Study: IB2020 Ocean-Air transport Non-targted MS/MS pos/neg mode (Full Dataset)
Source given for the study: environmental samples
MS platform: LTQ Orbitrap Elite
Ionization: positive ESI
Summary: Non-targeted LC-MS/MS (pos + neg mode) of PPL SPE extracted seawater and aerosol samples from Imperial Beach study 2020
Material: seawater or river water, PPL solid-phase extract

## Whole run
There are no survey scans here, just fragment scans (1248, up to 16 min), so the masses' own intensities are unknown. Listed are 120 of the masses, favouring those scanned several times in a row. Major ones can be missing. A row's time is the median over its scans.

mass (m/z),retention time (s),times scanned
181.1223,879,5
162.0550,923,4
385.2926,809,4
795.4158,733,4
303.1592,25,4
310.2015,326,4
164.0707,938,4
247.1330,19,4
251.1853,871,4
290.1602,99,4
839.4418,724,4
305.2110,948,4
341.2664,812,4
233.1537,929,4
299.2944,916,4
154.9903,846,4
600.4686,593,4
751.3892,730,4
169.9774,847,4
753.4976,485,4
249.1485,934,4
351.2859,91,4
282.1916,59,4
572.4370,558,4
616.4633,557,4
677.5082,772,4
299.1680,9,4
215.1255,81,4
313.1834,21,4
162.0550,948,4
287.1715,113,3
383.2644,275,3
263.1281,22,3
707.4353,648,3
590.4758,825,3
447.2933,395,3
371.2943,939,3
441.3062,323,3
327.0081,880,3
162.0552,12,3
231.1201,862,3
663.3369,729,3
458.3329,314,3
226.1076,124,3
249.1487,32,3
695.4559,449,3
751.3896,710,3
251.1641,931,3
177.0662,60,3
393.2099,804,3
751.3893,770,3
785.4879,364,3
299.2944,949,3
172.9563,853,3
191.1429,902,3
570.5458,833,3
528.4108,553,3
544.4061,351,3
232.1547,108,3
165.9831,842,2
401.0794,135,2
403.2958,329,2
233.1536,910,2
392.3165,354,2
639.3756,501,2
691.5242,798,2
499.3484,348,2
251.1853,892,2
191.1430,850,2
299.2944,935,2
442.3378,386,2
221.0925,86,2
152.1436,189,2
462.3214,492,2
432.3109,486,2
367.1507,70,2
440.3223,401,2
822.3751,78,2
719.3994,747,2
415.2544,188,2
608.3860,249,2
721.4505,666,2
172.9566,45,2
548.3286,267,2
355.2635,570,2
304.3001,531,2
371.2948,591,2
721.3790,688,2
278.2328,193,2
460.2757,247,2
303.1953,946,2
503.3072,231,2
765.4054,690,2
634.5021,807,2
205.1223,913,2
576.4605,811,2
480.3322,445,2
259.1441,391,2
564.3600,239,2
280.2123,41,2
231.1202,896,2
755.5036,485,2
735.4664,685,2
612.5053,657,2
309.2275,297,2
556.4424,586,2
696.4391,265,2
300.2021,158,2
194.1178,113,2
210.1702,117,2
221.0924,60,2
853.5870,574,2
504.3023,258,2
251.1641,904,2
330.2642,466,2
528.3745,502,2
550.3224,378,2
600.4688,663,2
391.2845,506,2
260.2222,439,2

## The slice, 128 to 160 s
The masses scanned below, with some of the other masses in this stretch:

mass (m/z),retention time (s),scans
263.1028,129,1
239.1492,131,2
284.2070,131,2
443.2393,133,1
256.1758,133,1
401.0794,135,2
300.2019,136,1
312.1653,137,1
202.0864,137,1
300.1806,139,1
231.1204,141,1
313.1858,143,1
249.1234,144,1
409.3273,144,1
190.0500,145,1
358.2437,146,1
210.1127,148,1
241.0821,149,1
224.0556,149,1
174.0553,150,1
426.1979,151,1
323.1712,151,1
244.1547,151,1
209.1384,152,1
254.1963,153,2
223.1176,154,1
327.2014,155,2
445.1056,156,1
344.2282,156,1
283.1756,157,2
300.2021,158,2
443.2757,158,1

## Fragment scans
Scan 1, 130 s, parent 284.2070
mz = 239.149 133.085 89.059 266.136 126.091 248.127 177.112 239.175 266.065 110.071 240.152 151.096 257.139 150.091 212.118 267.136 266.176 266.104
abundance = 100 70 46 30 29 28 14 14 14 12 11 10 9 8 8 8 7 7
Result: The ion is C12H30NO6+. Estimated probability 0.96. Likely class: Organooxygen compounds. This scan alone may not settle the call.
Peak formulas, by exact mass: 239.149 = C10H23O6+ (C2H7N lost); 151.096 = C6H15O4+; 150.091 = C9H12NO+; 133.085 = C6H13O3+; 89.059 = C4H9O2+

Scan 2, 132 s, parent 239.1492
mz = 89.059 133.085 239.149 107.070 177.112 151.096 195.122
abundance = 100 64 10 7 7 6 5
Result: The ion is C10H23O6+. Estimated probability 1.00. Likely class: Organooxygen compounds. Possibly formed in the source.
Peak formulas, by exact mass: 239.149 = C10H23O6+ (precursor); 195.122 = C8H19O5+ (C2H4O lost); 177.112 = C8H17O4+ (C2H6O2 lost); 151.096 = C6H15O4+ (C4H8O2 lost); 133.085 = C6H13O3+; 107.070 = C4H11O3+; 89.059 = C4H9O2+

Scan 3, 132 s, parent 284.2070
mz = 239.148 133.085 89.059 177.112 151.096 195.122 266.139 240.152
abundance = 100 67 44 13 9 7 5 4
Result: Ion C12H30NO6+, likely [M+NH4]+ of C12H26O6; structure open. Estimated probability 0.92. Likely class: Organooxygen compounds.
Candidates for C12H26O6 [M+NH4]+, with the chance of each: 3,6,9,12,15-Pentaoxaheptadecan-1-ol, CCOCCOCCOCCOCCOCCO 52%; not listed 48%
Peak formulas, by exact mass: 239.148 = C10H23O6+ (C2H7N lost); 195.122 = C8H19O5+ (C4H11NO lost); 151.096 = C6H15O4+; 133.085 = C6H13O3+; 89.059 = C4H9O2+

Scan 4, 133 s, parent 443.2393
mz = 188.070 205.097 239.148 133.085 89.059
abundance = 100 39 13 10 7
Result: Ranked ion formulas (unconfirmed): C21H35N2O8+, score 0.76. Assuming C21H35N2O8+: peaks explained: 239.148 C10H23O6+, 205.097 C11H13N2O2+, 188.070 C11H10NO2+, 133.085 C6H13O3+, 89.059 C4H9O2+.

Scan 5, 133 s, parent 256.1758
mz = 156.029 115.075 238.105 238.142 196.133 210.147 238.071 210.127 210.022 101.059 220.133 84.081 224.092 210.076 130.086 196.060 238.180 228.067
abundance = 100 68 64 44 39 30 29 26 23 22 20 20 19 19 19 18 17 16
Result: Best ion formula, uncertain: C10H26NO6+. Another ion of the same compound would help confirm this.

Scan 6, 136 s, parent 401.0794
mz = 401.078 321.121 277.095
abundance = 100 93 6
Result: Precursor loses SO3 to 321.121.

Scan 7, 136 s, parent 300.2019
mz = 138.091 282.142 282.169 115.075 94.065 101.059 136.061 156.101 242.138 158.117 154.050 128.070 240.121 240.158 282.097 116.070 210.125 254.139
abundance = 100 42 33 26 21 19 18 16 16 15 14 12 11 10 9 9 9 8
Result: Best ion formula, uncertain: C12H30NO7+. Estimated probability 0.78.
Peak formulas, by exact mass: 158.117 = C8H16NO2+; 156.101 = C8H14NO2+; 115.075 = C6H11O2+; 101.059 = C5H9O2+

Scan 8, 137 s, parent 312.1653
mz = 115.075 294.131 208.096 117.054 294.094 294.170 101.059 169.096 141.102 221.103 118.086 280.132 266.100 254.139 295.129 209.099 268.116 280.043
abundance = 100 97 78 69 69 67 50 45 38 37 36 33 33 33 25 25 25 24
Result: Best ion formula, uncertain: C12H26NO8+. This scan alone may not settle the call.

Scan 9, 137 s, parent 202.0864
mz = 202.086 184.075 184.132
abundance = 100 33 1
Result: Ranked ion formulas (unconfirmed): C12H12NO2+, score 0.96. If right, neutral C12H11NO2, [M+H]+. Precursor loses H2O to 184.075.

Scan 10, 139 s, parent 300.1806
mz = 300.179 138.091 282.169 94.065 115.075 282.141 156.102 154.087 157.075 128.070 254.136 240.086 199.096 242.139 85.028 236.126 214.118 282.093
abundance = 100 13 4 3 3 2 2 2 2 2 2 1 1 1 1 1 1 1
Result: The ion is C15H26NO5+. Estimated probability 1.00.
Peak formulas, by exact mass: 300.179 = C15H26NO5+ (precursor); 282.169 = C15H24NO4+ (H2O lost); 199.096 = C10H15O4+; 156.102 = C8H14NO2+; 154.087 = C8H12NO2+; 138.091 = C8H12NO+; 128.070 = C6H10NO2+; 115.075 = C6H11O2+; 94.065 = C6H8N+; 85.028 = C4H5O2+

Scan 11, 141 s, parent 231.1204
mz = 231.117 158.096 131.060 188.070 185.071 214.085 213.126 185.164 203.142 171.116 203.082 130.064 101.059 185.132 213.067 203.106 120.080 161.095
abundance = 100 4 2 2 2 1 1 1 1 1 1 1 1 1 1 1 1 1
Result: Small ions: 171.116 C13H15+, 120.080 C8H10N+, 101.059 C5H9O2+.

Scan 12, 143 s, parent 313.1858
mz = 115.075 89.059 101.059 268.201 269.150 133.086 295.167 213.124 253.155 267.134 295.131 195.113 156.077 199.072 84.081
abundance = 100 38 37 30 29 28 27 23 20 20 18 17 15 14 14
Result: Small ions: 101.059 C5H9O2+, 89.059 C4H9O2+, 84.081 C5H10N+.

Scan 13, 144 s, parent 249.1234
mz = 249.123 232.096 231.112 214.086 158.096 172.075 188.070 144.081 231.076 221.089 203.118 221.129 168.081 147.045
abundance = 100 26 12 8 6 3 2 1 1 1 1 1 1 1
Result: Ion C13H17N2O3+, likely [M+H]+ of C13H16N2O3; structure open. Estimated probability 0.77.
Candidates for C13H16N2O3 [M+H]+, with the chance of each: 2-amino-3-[2-(2-hydroxyethyl)-1H-indol-3-yl]propanoic acid, NC(Cc1c(CCO)[nH]c2ccccc12)C(=O)O 19%; NC(CC12OCCC1Nc1ccccc12)C(=O)O 3%; NC(CC12CCOC1Nc1ccccc12)C(=O)O 3%; not listed 75%
Peak formulas, by exact mass: 249.123 = C13H17N2O3+ (precursor); 232.096 = C13H14NO3+ (NH3 lost); 231.112 = C13H15N2O2+ (H2O lost); 214.086 = C13H12NO2+ (H2O + NH3 lost); 188.070 = C11H10NO2+ (C2H7NO lost); 172.075 = C11H10NO+ (C2H7NO2 lost); 158.096 = C11H12N+ (C2H5NO3 lost); 144.081 = C10H10N+

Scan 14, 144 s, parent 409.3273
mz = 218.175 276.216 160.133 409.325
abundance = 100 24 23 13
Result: Ion C20H45N2O6+, likely [M+H]+ of C20H44N2O6; structure open. Estimated probability 0.83.
Candidates for C20H44N2O6 [M+H]+, with the chance of each: CC(O)COC(C)CN(CCN(CC(C)O)CC(C)OCC(C)O)CC(C)O (in silico) 10%; not listed 90%
Peak formulas, by exact mass: 409.325 = C20H45N2O6+ (precursor); 276.216 = C14H30NO4+; 218.175 = C11H24NO3+; 160.133 = C8H18NO2+

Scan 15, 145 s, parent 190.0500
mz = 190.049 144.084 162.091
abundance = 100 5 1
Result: Best ion formula, uncertain: C10H8NO3+. This scan alone may not settle the call.

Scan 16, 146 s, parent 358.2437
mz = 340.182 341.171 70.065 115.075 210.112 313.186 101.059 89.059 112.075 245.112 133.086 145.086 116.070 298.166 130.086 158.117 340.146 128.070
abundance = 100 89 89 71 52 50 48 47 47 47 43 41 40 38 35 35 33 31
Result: Best ion formula, uncertain: C15H36NO8+. This scan alone may not settle the call. Estimated probability 0.83.
Peak formulas, by exact mass: 158.117 = C8H16NO2+; 145.086 = C7H13O3+; 133.086 = C6H13O3+; 115.075 = C6H11O2+; 101.059 = C5H9O2+; 89.059 = C4H9O2+

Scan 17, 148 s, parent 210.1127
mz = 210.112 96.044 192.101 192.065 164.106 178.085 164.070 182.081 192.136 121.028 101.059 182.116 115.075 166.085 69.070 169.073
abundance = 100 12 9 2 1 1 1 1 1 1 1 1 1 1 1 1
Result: The ion is C11H16NO3+. Estimated probability 1.00.
Peak formulas, by exact mass: 210.112 = C11H16NO3+ (precursor); 192.101 = C11H14NO2+ (H2O lost); 182.081 = C9H12NO3+ (C2H4 lost); 178.085 = C10H12NO2+ (CH4O lost); 166.085 = C9H12NO2+ (C2H4O lost); 164.106 = C10H14NO+ (CH2O2 lost); 164.070 = C9H10NO2+ (C2H6O lost); 121.028 = C7H5O2+ (C4H11NO lost); 115.075 = C6H11O2+ (C5H5NO lost); 101.059 = C5H9O2+; 96.044 = C5H6NO+; 69.070 = C5H9+

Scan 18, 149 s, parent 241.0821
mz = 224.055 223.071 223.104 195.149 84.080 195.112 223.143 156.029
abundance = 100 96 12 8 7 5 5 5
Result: Ion C10H13N2O5+, likely [M+H]+ of C10H12N2O5; structure open. Estimated probability 0.85.
Peak formulas, by exact mass: 224.055 = C10H10NO5+ (NH3 lost); 223.071 = C10H11N2O4+ (H2O lost); 156.029 = C6H6NO4+ (C4H7NO lost); 84.080 = C5H10N+

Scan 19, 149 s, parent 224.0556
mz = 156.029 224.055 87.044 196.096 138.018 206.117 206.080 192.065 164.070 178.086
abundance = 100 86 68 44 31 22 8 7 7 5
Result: Comes out with scan 18, and the two masses fit one molecule, C10H12N2O5, as [M+H]+ there and [M+H-NH3]+ here. So this ion is probably C10H10NO5+.
Peak formulas, by exact mass: 224.055 = C10H10NO5+ (precursor); 156.029 = C6H6NO4+ (C4H4O lost); 138.018 = C6H4NO3+ (C4H6O2 lost); 87.044 = C4H7O2+

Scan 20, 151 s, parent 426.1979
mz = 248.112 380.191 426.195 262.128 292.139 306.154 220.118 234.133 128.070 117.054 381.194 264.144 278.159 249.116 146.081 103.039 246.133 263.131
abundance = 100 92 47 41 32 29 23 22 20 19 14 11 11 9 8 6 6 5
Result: The ion is C17H32NO11+. Estimated probability 0.93. Likely class: Carboxylic acids and derivatives.
Peak formulas, by exact mass: 426.195 = C17H32NO11+ (precursor); 380.191 = C16H30NO9+ (CH2O2 lost); 306.154 = C13H24NO7+; 292.139 = C12H22NO7+; 278.159 = C12H24NO6+; 264.144 = C11H22NO6+; 262.128 = C11H20NO6+; 248.112 = C10H18NO6+; 246.133 = C11H20NO5+; 234.133 = C10H20NO5+; 220.118 = C9H18NO5+; 146.081 = C6H12NO3+; 128.070 = C6H10NO2+; 117.054 = C5H9O3+; 103.039 = C4H7O3+

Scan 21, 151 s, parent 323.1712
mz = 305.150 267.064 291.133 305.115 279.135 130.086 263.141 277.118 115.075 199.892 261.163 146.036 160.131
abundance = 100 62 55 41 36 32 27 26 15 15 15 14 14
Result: Small ions: 130.086 C6H12NO2+, 115.075 C6H11O2+.

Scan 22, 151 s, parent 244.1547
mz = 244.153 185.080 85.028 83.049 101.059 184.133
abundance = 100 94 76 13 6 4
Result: CAR 5:1, C12H22NO4, [M]+ (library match). (acylcarnitine).
Peak formulas, by exact mass: 244.153 = C12H22NO4+ (precursor); 185.080 = C9H13O4+ (C3H9N lost); 101.059 = C5H9O2+; 85.028 = C4H5O2+; 83.049 = C5H7O+

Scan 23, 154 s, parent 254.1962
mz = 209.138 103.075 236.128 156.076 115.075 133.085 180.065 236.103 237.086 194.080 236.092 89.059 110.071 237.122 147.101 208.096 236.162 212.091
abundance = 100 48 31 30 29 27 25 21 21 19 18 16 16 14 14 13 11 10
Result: Ion C11H28NO5+, likely [M+NH4]+ of C11H24O5; structure open.

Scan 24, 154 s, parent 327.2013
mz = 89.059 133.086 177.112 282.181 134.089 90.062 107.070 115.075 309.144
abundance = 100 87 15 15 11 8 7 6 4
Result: [M+H]+ of C14H30O8; probably heptaethylene glycol, OCCOCCOCCOCCOCCOCCOCCO or a near isomer. Estimated probability 0.78.
Candidates for C14H30O8 [M+H]+, with the chance of each: heptaethylene glycol, OCCOCCOCCOCCOCCOCCOCCO 41%; not listed 59%
Peak formulas, by exact mass: 177.112 = C8H17O4+; 133.086 = C6H13O3+; 115.075 = C6H11O2+; 107.070 = C4H11O3+; 89.059 = C4H9O2+

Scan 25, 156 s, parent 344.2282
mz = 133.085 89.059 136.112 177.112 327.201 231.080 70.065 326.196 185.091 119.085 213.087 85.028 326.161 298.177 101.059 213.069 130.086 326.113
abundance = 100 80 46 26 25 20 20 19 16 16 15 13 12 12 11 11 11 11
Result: Best ion formula, uncertain: C14H34NO8+. Estimated probability 0.89.
Peak formulas, by exact mass: 327.201 = C14H31O8+ (NH3 lost); 177.112 = C8H17O4+; 133.085 = C6H13O3+; 119.085 = C9H11+; 101.059 = C5H9O2+; 89.059 = C4H9O2+; 85.028 = C4H5O2+

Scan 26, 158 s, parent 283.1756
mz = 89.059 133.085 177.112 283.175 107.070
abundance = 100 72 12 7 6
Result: C12H26O7, seen as [M+H]+. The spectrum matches Hexaethylene glycol, OCCOCCOCCOCCOCCOCCO (MSI level 2). Class: Organic oxygen compounds / Organooxygen compounds.
Peak formulas, by exact mass: 283.175 = C12H27O7+ (precursor); 177.112 = C8H17O4+ from *CCOCCOCCOCCO; 133.085 = C6H13O3+ from *CCOCCOCCO; 89.059 = C4H9O2+ from *CCOCCO

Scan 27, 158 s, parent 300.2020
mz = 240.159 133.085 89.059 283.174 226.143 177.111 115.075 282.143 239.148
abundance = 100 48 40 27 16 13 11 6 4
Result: The ion is C12H30NO7+.

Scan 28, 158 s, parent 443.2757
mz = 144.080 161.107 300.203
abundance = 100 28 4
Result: Ranked ion formulas (unconfirmed): C22H39N2O7+, score 0.70. If right, neutral C22H38N2O7, [M+H]+. Assuming C22H39N2O7+: assigned ions: 161.107 C10H13N2+, 144.080 C10H10N+.

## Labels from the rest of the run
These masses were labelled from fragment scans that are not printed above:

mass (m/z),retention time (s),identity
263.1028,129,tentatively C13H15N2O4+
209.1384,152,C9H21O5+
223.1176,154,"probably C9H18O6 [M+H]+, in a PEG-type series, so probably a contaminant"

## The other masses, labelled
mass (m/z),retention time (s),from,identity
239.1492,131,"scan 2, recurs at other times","C10H23O6+ (perhaps background, or a peak's tail)"
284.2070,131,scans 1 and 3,probably C12H26O6 [M+NH4]+
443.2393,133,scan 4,unknown
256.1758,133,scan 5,"tentatively C10H26NO6+, in a PEG-type series, so probably a contaminant"
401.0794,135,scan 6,unknown
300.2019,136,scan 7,"tentatively C12H30NO7+, in a PEG-type series, so probably a contaminant"
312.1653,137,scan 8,tentatively C12H26NO8+
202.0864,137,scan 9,unknown
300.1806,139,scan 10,C15H26NO5+
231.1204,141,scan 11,unknown
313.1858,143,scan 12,unknown
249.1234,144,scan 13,probably C13H16N2O3 [M+H]+
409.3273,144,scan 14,probably C20H44N2O6 [M+H]+
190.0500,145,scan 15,tentatively C10H8NO3+
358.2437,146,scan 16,tentatively C15H36NO8+
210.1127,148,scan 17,C11H16NO3+
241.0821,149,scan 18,probably C10H12N2O5 [M+H]+
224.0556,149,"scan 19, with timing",probably [M+H-NH3]+ of the molecule that gives 241.0821 (C10H12N2O5)
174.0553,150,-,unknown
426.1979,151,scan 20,C17H32NO11+
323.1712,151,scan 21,unknown
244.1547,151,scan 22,"putatively CAR 5:1, C12H22NO4 [M]+"
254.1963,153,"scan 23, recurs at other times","probably C11H24O5 [M+NH4]+ (perhaps background, or a peak's tail)"
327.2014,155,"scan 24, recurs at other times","likely heptaethylene glycol or an isomer, C14H30O8 [M+H]+, usually a lab contaminant (perhaps background, or a peak's tail)"
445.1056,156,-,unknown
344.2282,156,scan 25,"tentatively C14H34NO8+, in a PEG-type series, so probably a contaminant"
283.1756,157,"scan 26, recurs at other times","putatively Hexaethylene glycol, C12H26O7 [M+H]+, usually a lab contaminant (perhaps background, or a peak's tail)"
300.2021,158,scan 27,"probably C12H30NO7+, in a PEG-type series, so probably a contaminant"
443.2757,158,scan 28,unknown

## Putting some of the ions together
- At 149 s, 2 masses probably come from one molecule, C10H12N2O5: 241.0821 [M+H]+ and 224.0556 [M+H-NH3]+.